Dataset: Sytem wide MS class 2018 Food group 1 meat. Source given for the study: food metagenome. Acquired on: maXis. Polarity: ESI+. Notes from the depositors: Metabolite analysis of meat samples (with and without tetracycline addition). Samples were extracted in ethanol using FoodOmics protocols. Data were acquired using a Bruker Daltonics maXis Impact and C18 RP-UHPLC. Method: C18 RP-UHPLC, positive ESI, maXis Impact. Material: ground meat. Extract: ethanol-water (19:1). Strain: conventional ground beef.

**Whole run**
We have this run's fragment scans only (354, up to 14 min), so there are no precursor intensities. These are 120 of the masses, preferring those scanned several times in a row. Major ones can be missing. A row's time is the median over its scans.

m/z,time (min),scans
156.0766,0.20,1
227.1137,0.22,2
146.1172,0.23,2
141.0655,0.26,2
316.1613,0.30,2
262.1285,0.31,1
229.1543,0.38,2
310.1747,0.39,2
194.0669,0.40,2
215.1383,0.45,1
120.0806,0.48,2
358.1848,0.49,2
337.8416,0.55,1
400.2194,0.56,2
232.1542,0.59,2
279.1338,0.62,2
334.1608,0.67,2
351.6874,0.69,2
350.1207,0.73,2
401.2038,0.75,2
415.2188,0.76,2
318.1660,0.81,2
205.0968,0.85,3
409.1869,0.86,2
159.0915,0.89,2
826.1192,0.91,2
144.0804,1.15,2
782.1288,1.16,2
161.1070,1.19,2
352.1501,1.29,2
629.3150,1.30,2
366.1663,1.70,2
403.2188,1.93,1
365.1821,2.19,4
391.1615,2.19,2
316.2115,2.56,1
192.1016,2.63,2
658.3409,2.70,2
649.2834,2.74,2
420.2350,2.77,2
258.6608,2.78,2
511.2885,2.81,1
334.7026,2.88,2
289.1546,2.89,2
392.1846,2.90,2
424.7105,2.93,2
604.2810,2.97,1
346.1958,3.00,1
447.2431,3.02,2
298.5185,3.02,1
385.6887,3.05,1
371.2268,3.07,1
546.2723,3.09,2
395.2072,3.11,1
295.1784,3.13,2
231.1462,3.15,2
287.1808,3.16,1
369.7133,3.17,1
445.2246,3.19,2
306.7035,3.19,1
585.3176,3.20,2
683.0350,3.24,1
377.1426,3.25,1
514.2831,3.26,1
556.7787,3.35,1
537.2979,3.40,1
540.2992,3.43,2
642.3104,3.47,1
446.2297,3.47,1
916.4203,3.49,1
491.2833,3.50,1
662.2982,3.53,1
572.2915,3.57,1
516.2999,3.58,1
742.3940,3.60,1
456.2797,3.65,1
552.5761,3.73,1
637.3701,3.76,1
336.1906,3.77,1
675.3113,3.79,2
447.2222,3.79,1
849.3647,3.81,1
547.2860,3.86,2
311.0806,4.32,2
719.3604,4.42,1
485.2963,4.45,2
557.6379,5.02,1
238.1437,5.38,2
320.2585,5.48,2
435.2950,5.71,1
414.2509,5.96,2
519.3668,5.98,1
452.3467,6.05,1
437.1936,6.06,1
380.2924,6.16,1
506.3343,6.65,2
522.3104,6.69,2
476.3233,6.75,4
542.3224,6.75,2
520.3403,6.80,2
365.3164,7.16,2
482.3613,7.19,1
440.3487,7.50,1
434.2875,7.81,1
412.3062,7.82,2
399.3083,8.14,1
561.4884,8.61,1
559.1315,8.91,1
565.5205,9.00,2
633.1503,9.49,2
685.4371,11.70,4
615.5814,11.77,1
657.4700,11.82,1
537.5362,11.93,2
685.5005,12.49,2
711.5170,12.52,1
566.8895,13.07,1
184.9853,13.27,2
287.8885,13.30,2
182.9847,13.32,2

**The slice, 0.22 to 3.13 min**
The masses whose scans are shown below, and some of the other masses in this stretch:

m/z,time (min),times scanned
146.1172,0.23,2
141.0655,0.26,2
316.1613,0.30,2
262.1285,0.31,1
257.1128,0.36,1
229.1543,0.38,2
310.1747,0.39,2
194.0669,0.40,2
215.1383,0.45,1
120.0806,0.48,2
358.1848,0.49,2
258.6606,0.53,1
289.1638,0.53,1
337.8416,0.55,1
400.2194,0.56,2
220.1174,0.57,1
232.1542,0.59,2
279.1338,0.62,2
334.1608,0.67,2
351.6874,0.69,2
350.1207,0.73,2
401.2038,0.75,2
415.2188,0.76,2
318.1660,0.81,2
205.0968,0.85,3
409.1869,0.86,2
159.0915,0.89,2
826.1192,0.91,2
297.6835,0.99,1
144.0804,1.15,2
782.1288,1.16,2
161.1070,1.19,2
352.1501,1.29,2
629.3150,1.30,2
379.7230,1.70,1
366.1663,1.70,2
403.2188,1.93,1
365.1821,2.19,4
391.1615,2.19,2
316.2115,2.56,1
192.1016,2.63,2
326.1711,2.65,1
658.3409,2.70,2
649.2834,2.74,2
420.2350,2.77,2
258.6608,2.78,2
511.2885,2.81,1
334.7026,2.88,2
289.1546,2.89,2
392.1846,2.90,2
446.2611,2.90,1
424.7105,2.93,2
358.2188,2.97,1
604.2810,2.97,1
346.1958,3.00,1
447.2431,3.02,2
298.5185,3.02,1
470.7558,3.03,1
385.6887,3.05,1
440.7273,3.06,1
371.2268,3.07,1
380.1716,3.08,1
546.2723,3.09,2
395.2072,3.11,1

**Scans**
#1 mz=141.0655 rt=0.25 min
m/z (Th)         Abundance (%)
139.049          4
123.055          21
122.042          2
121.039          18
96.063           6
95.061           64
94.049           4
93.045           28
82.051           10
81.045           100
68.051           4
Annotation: [M+H]+ of C6H8N2O2; best candidate, uncertain: imidazole propionate, O=C(O)CCc1c[nH]cn1. Class: Azoles.
Ranked candidates for C6H8N2O2 [M+H]+: imidazole propionate, O=C(O)CCc1c[nH]cn1: 0.69; none of these: 0.31
Fragment ions: 123.055 C6H7N2O+ (H2O lost); 95.061 C5H7N2+ (CH2O2 lost); 93.045 C5H5N2+ (CH4O2 lost); 81.045 C4H5N2+ (C2H4O2 lost)

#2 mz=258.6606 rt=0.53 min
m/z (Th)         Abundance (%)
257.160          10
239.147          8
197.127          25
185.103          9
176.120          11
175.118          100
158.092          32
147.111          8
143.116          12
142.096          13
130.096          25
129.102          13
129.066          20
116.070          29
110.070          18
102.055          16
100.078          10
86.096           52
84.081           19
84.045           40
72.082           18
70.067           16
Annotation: No confident formula. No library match.

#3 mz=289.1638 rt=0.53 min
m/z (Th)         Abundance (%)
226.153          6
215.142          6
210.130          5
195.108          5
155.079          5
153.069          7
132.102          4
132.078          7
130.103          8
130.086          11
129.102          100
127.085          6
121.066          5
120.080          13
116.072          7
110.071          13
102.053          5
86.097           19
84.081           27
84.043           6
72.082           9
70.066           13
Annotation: By mass alone: 120.080 C8H10N+, 110.071 C5H8N3+, 86.097 C5H12N+, 84.081 C5H10N+, 84.043 C4H6NO+, 70.066 C4H8N+. No confident formula. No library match.

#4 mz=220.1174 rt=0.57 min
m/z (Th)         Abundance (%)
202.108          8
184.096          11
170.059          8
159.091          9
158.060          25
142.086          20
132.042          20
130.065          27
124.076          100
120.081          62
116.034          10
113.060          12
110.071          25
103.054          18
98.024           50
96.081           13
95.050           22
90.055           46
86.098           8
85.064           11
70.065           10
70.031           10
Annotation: Likely pantothenic acid, CC(C)(CO)C(O)C(=O)NCCC(=O)O (C9H17NO5, [M+H]+).
Ranked candidates for C9H17NO5 [M+H]+: pantothenic acid, CC(C)(CO)C(O)C(=O)NCCC(=O)O: 0.85; none of these: 0.15
Fragment ions: 202.108 C9H16NO4+ (H2O lost); 184.096 C9H14NO3+ (2 H2O lost); 142.086 C7H12NO2+ (C2H6O3 lost); 130.065 C9H8N+; 124.076 C7H10NO+; 120.081 C8H10N+; 116.034 C4H6NO3+ (*C(=O)NCCC(=O)O); 113.060 C6H9O2+ (C3H9NO3 lost); 103.054 C8H7+; 98.024 C4H4NO2+; 96.081 C6H10N+ (C3H8O5 lost); 90.055 C3H8NO2+ (C6H10O3 lost); 85.064 C5H9O+ (C4H9NO4 lost); 70.065 C4H8N+ (C5H10O5 lost)

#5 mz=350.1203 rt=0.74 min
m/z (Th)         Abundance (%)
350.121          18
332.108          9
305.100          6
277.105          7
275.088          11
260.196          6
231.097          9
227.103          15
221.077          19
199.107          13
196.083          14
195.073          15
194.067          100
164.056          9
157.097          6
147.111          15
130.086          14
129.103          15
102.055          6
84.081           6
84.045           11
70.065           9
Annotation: Tentative composition C13H16N7O5+.
Fragment ions: 350.121 precursor; 332.108 C13H14N7O4+ (H2O lost); 305.100 C12H13N6O4+ (CH3NO lost); 277.105 C11H13N6O3+ (C2H3NO2 lost); 275.088 C11H11N6O3+ (C2H5NO2 lost); 221.077 C8H9N6O2+ (C5H7NO3 lost); 196.083 C7H10N5O2+ (C6H6N2O3 lost); 194.067 C7H8N5O2+ (C6H8N2O3 lost); 157.097 C7H13N2O2+ (C6H3N5O3 lost); 130.086 C6H12NO2+; 102.055 C4H8NO2+; 84.081 C5H10N+; 84.045 C4H6NO+; 70.065 C4H8N+

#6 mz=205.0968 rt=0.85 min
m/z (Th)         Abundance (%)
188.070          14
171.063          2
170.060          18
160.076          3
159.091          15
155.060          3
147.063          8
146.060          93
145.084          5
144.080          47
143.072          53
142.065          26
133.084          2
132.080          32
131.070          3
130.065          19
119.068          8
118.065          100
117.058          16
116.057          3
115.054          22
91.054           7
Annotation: Neutral formula C11H12N2O2 ([M+H]+); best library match Tryptophan, SMILES NC(Cc1c[nH]c2ccccc12)C(=O)O. Stereochemistry is not determined.
Fragment ions: 188.070 C11H10NO2+ (NH3 lost); 170.060 C11H8NO+ (H2O + NH3 lost); 159.091 C10H11N2+ tryptophan immonium; 146.060 C9H8NO+ (C2H5NO lost); 144.080 C10H10N+ (CH3NO2 lost); 143.072 C10H9N+•; 142.065 C10H8N+ (CH5NO2 lost); 132.080 C9H10N+ (*Cc1c[nH]c2ccccc12); 130.065 C9H8N+ indolylmethyl (quinolinium); 118.065 C8H8N+ (*c1c[nH]c2ccccc12); 115.054 C9H7+ (C2H6N2O2 lost); 91.054 C7H7+ (C4H6N2O2 lost)

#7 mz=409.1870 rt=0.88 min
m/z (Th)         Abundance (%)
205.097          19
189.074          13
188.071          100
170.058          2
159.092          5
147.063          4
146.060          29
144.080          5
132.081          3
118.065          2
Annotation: Appears at about the same time as scan 6, and the two masses fit one molecule, C11H12N2O2, as [M+H]+ there and [2M+H]+ here. That would make the ion C22H25N4O4+.
Fragment ions: 205.097 C11H13N2O2+; 188.071 C11H10NO2+; 159.092 C10H11N2+; 146.060 C9H8NO+; 144.080 C10H10N+

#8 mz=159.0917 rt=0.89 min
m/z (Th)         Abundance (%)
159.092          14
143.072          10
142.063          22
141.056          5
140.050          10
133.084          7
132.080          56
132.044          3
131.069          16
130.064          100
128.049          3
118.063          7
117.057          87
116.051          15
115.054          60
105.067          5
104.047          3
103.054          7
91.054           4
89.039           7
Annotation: Likely formula C10H10N2 ([M+H]+, ion C10H11N2+). Class: Indoles and derivatives.
Ranked candidates for C10H10N2 [M+H]+: 1,2,3,4-tetrahydropyrrolo[2,3-b]indole, c1ccc2c3c([nH]c2c1)NCC3: 0.39; 3-(aziridin-2-yl)-1H-indole, c1ccc2c(C3CN3)c[nH]c2c1: 0.10; 2-(1H-indol-3-yl)ethanimine, N=CCc1c[nH]c2ccccc12: 0.06; none of these: 0.45
Fragment ions: 159.092 precursor; 132.080 C9H10N+ (HCN lost); 130.064 C9H8N+ (CH3N lost); 117.057 C8H7N+•; 115.054 C9H7+ (CH4N2 lost); 103.054 C8H7+ (C2H4N2 lost); 89.039 C7H5+ (C3H6N2 lost)

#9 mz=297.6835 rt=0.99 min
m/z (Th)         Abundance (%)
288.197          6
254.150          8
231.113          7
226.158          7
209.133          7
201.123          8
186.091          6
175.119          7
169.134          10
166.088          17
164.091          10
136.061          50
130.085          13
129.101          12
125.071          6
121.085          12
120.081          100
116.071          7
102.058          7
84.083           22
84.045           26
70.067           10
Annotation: By mass alone: 84.045 C4H6NO+. No confident formula. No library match.

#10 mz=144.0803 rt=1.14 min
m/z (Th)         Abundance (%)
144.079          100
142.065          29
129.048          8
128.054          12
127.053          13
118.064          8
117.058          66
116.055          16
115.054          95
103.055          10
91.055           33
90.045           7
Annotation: Composition C10H10N+; not identified further. Class: Indoles and derivatives.
Fragment ions: 144.079 precursor; 115.054 C9H7+ (CH3N lost); 103.055 C8H7+ (C2H3N lost); 91.055 C7H7+ (C3H3N lost)

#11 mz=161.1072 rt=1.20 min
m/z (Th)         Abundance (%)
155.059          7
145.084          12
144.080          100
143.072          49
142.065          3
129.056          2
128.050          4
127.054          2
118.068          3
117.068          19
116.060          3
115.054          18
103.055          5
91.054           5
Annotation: Likely Tryptamine, NCCc1c[nH]c2ccccc12 (C10H12N2, [M+H]+). Class: Indoles and derivatives.
Ranked candidates for C10H12N2 [M+H]+: Tryptamine, NCCc1c[nH]c2ccccc12: 0.83; none of these: 0.17
Fragment ions: 144.080 C10H10N+ (NH3 lost); 143.072 C10H9N+•; 115.054 C9H7+ (CH6N2 lost); 103.055 C8H7+ (C2H6N2 lost); 91.054 C7H7+ (C3H6N2 lost)

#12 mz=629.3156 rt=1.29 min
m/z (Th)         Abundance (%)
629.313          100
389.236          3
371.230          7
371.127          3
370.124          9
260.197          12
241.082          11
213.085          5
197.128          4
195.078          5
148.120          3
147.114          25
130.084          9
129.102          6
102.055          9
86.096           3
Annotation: Likely formula C27H44N6O11 ([M+H]+, ion C27H45N6O11+). Class: Polypeptides.
Ranked candidates: CCC(C)C(NC(=O)C(CCC(=O)O)NC(=O)C(CCC(=O)O)NC(=O)C1CCC(=O)N1)C(=O)NC(CCCCN)C(=O)O as [M+H]+ (in silico): 0.08; CC(C)CC(NC(=O)C(CCC(=O)O)NC(=O)C(CCC(=O)O)NC(=O)C1CCC(=O)N1)C(=O)NC(CCCCN)C(=O)O as [M+H]+ (in silico): 0.07; CC(C)CC(NC(=O)C(CCC(=O)O)NC(=O)C(CCC(=O)O)NC(=O)C(N)CCC(=O)O)C(=O)NC(CCCCN)C(=O)O as [M+H-H2O]+: 0.03; none of these: 0.82
Fragment ions: 629.313 precursor; 389.236 C12H33N6O8+; 370.124 C15H20N3O8+; 260.197 C12H26N3O3+; 197.128 C10H17N2O2+; 195.078 C12H9N3+•; 147.114 C6H15N2O2+; 129.102 C6H13N2O+; 102.055 C4H8NO2+; 86.096 C5H12N+

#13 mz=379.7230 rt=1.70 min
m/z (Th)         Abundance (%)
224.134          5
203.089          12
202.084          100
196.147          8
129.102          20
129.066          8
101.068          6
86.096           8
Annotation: By mass alone: 129.102 C6H13N2O+, 129.066 C5H9N2O2+, 86.096 C5H12N+. No confident formula. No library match.

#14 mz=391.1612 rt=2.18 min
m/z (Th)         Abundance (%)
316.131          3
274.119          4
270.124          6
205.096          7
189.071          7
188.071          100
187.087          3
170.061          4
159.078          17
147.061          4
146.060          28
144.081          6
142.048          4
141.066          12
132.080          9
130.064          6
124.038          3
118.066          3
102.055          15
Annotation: Likely formula C18H22N4O6 ([M+H]+, ion C18H23N4O6+). Class: Carboxylic acids and derivatives.
Fragment ions: 270.124 C15H16N3O2+ (C3H7NO4 lost); 205.096 C11H13N2O2+ (C7H10N2O4 lost); 188.071 C11H10NO2+; 146.060 C9H8NO+; 144.081 C10H10N+; 141.066 C6H9N2O2+; 132.080 C9H10N+; 102.055 C4H8NO2+

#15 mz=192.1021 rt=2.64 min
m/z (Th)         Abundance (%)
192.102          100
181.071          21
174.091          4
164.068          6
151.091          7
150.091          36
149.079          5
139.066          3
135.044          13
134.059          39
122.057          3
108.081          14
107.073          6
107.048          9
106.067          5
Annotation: Composition C11H14NO2+; not identified further. Class: Pyridines and derivatives.
Fragment ions: 192.102 precursor; 174.091 C11H12NO+ (H2O lost); 150.091 C9H12NO+ (C2H2O lost); 135.044 C8H7O2+ (C3H7N lost); 134.059 C8H8NO+ (C3H6O lost); 108.081 C7H10N+ (C4H4O2 lost); 107.073 C7H9N+•

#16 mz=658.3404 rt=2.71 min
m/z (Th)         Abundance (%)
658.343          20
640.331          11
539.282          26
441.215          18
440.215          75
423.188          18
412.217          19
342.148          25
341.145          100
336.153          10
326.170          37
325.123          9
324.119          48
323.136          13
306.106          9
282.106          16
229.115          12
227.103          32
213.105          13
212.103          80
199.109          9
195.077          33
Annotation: Likely formula C28H47N7O11 ([M+H]+, ion C28H48N7O11+).
Ranked candidates for C28H47N7O11 [M+H]+: CC(C)C(NC(=O)C(CCC(=O)O)NC(=O)C1CCCN1C(=O)C(N)CC(N)=O)C(=O)NC(C(=O)NC(C(=O)O)C(C)O)C(C)C (in silico): 0.19; none of these: 0.81
Fragment ions: 658.343 precursor; 640.331 C28H46N7O10+ (H2O lost); 539.282 C24H39N6O8+ (C4H9NO3 lost); 229.115 C5H17N4O6+; 212.103 C9H14N3O3+

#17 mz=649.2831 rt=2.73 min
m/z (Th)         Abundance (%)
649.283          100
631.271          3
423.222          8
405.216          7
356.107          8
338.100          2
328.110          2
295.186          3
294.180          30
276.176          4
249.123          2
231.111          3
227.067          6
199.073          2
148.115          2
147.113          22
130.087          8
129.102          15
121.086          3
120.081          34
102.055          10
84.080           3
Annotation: Likely formula C29H40N6O11 ([M+H]+, ion C29H41N6O11+).
Ranked candidates for C29H40N6O11 [M+H]+: NCCCCC(NC(=O)C(Cc1ccccc1)NC(=O)C(CCC(=O)O)NC(=O)C(CC(=O)O)NC(=O)C1CCC(=O)N1)C(=O)O (in silico): 0.22; none of these: 0.78
Fragment ions: 649.283 precursor; 631.271 C29H39N6O10+ (H2O lost); 294.180 C15H24N3O3+; 249.123 C13H17N2O3+; 231.111 C13H15N2O2+; 147.113 C6H15N2O2+; 130.087 C6H12NO2+; 129.102 C6H13N2O+; 120.081 C8H10N+; 102.055 C4H8NO2+; 84.080 C5H10N+

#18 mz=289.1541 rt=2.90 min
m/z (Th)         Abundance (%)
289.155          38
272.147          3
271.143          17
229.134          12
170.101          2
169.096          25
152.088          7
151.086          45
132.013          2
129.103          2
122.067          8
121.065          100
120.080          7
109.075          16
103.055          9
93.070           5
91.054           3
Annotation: Formula C16H20N2O3 ([M+H]+), rings plus double bonds: 8. No structure assigned.
Fragment ions: 289.155 precursor; 271.143 C16H19N2O2+ (H2O lost); 229.134 C14H17N2O+ (C2H4O2 lost); 169.096 C8H13N2O2+ (C8H8O lost); 151.086 C8H11N2O+ (C8H10O2 lost); 121.065 C8H9O+ (C8H12N2O2 lost); 120.080 C8H10N+ (C8H11NO3 lost); 109.075 C6H9N2+ (C10H12O3 lost); 103.055 C8H7+ (C8H14N2O3 lost); 93.070 C7H9+ (C9H12N2O3 lost)

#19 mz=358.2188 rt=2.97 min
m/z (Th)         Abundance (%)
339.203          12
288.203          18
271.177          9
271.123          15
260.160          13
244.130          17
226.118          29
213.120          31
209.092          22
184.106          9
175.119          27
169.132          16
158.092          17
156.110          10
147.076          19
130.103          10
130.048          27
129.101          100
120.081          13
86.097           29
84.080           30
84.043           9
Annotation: By mass alone: 158.092 C6H12N3O2+, 147.076 C5H11N2O3+, 120.081 C8H10N+, 86.097 C5H12N+, 84.080 C5H10N+. No confident formula. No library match.

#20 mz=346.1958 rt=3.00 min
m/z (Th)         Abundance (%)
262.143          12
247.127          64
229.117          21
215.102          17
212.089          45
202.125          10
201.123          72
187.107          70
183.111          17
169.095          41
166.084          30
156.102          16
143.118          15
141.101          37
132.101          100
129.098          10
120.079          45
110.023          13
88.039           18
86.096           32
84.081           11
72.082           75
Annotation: Likely formula C15H27N3O6 ([M+H]+, ion C15H28N3O6+).
Ranked candidates for C15H27N3O6 [M+H]+: Val-Asp-Leu, CC(C)CC(NC(=O)C(CC(=O)O)NC(=O)C(N)C(C)C)C(=O)O: 0.11; none of these: 0.89
Fragment ions: 247.127 C10H19N2O5+ (C5H9NO lost); 229.117 C10H17N2O4+ (C5H11NO2 lost); 215.102 C9H15N2O4+ (C6H13NO2 lost); 201.123 C9H17N2O3+ (C6H11NO3 lost); 187.107 C8H15N2O3+ (C7H13NO3 lost); 156.102 C8H14NO2+ (C7H14N2O4 lost); 143.118 C7H15N2O+; 141.101 C7H13N2O+; 132.101 C6H14NO2+; 110.023 C5H4NO2+; 88.039 C3H6NO2+; 86.096 C5H12N+; 84.081 C5H10N+; 72.082 C4H10N+

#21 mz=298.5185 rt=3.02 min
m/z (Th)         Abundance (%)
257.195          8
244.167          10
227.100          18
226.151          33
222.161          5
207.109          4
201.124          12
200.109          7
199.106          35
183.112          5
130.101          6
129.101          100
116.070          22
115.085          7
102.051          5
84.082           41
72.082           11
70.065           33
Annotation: By mass alone: 84.082 C5H10N+, 70.065 C4H8N+. No confident formula. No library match.

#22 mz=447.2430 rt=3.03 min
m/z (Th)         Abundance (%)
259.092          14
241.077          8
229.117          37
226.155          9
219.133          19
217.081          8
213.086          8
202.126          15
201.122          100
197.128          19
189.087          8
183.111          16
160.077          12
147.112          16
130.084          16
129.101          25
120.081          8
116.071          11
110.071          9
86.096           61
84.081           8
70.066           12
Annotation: [M+H]+ of C19H34N4O8; a weak lead is Asp-Leu-Leu-Ser, CC(C)CC(NC(=O)C(N)CC(=O)O)C(=O)NC(CC(C)C)C(=O)NC(CO)C(=O)O or something close to it. This scan alone may not settle the call.
Fragment ions: 259.092 C10H15N2O6+ (C9H20N2O2 lost); 229.117 C10H17N2O4+; 226.155 C11H20N3O2+; 219.133 C9H19N2O4+; 217.081 C8H13N2O5+; 213.086 C9H13N2O4+; 201.122 C9H17N2O3+; 197.128 C10H17N2O2+; 189.087 C7H13N2O4+; 147.112 C6H15N2O2+; 129.101 C6H13N2O+; 120.081 C8H10N+; 116.071 C5H10NO2+; 110.071 C5H8N3+; 86.096 C5H12N+; 84.081 C5H10N+; 70.066 C4H8N+

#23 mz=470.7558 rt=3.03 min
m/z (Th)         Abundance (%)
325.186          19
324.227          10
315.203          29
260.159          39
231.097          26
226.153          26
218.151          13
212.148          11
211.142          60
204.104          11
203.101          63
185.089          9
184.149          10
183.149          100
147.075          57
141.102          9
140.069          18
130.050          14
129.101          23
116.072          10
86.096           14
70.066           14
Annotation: By mass alone: 147.075 C5H11N2O3+, 130.050 C5H8NO3+, 86.096 C5H12N+. No confident formula. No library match.

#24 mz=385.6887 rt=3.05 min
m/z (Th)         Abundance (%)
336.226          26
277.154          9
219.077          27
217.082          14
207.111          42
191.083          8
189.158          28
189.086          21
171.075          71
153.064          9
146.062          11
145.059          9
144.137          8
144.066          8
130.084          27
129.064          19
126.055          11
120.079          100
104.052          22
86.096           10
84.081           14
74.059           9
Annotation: By mass alone: 144.066 C6H10NO3+, 86.096 C5H12N+, 84.081 C5H10N+, 74.059 C3H8NO+. No confident formula. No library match.

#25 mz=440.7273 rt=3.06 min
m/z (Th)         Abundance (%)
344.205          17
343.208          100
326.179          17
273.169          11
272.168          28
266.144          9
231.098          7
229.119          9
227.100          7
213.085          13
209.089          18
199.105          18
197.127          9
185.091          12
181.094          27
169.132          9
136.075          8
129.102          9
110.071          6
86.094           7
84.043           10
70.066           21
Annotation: By mass alone: 110.071 C5H8N3+, 70.066 C4H8N+. No confident formula. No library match.

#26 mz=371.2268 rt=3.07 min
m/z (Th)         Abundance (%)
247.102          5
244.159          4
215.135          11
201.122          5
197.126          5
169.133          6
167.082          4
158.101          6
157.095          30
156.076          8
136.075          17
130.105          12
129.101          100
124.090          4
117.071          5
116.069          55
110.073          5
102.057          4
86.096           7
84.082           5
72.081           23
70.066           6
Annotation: By mass alone: 116.069 C5H10NO2+, 86.096 C5H12N+, 84.082 C5H10N+, 72.081 C4H10N+. No confident formula. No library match.

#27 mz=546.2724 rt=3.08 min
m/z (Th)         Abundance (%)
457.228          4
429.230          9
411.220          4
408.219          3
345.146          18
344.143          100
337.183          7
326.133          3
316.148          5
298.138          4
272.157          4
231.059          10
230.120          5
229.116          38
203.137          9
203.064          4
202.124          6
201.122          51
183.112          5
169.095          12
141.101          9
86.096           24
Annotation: Likely formula C23H39N5O10 ([M+H]+, ion C23H40N5O10+).
Fragment ions: 457.228 C20H33N4O8+ (C3H7NO2 lost); 411.220 C18H35O10+ (C5H5N5 lost); 229.116 C8H15N5O3+•; 183.112 C9H15N2O2+; 169.095 C6H11N5O+•; 141.101 C7H13N2O+; 86.096 C5H12N+

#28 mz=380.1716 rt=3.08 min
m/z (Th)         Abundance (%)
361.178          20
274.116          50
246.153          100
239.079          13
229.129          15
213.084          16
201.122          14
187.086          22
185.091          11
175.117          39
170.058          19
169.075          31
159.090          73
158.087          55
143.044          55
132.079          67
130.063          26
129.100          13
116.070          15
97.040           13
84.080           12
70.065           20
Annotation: Tentative composition C19H26NO7+. This spectrum alone may not be enough to confirm it.

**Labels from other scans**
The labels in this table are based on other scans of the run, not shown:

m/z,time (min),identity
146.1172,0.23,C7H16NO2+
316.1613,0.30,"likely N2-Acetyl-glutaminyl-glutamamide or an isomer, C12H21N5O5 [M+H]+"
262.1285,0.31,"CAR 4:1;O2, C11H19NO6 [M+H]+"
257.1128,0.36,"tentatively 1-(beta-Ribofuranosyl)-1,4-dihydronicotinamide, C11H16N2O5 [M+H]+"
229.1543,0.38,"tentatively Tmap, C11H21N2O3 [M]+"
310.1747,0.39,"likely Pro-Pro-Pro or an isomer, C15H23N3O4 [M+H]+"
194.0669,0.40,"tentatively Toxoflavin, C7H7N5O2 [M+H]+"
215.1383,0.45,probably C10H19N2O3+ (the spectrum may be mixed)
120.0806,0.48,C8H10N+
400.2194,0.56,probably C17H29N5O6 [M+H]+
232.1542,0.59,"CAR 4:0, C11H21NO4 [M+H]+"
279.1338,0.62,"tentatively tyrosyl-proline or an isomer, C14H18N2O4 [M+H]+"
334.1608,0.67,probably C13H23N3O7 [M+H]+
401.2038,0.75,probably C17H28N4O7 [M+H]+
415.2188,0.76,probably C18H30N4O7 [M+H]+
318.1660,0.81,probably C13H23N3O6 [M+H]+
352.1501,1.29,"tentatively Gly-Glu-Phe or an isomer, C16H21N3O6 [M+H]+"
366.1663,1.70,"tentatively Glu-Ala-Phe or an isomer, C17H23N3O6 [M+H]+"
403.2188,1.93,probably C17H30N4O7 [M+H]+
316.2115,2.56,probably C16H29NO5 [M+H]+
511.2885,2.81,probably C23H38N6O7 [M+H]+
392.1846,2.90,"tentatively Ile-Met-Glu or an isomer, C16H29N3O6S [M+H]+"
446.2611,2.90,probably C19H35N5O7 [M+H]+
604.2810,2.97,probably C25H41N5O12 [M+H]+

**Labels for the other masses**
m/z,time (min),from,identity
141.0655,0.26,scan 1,"tentatively imidazole propionate, C6H8N2O2 [M+H]+"
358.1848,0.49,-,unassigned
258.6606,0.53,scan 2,unassigned
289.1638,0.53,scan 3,unassigned
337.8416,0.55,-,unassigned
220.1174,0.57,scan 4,"likely pantothenic acid, C9H17NO5 [M+H]+"
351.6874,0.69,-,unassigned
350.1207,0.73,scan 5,tentatively C13H16N7O5+
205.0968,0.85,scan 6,"putatively Tryptophan, C11H12N2O2 [M+H]+"
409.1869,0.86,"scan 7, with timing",probably [2M+H]+ of the molecule that gives 205.0968 (putatively Tryptophan)
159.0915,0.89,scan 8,probably C10H10N2 [M+H]+
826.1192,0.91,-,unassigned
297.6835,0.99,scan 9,unassigned
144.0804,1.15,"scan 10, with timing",probably [M+H-NH3]+ of the molecule that gives 161.1070 (likely Tryptamine)
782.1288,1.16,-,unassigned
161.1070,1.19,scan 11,"likely Tryptamine, C10H12N2 [M+H]+"
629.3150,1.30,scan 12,probably C27H44N6O11 [M+H]+
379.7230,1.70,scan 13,unassigned
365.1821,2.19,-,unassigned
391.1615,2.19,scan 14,probably C18H22N4O6 [M+H]+
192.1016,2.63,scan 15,C11H14NO2+
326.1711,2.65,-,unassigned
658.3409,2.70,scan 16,probably C28H47N7O11 [M+H]+
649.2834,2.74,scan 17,probably C29H40N6O11 [M+H]+
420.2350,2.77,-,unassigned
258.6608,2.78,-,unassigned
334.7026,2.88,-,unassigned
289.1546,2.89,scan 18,probably C16H20N2O3 [M+H]+
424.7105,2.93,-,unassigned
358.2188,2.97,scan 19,unassigned
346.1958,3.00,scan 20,probably C15H27N3O6 [M+H]+
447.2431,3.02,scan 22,"tentatively Asp-Leu-Leu-Ser or an isomer, C19H34N4O8 [M+H]+"
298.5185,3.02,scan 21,unassigned
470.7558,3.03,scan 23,unassigned
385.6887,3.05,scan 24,unassigned
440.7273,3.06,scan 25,unassigned
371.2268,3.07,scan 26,unassigned
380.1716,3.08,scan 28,tentatively C19H26NO7+
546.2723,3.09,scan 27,probably C23H39N5O10 [M+H]+
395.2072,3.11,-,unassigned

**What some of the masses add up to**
- At 0.85 min, 2 masses probably come from one molecule, putatively Tryptophan (C11H12N2O2): 205.0968 [M+H]+ and 409.1869 [2M+H]+.
- At 1.19 min, 2 masses probably come from one molecule, likely Tryptamine (C10H12N2): 161.1070 [M+H]+ and 144.0804 [M+H-NH3]+.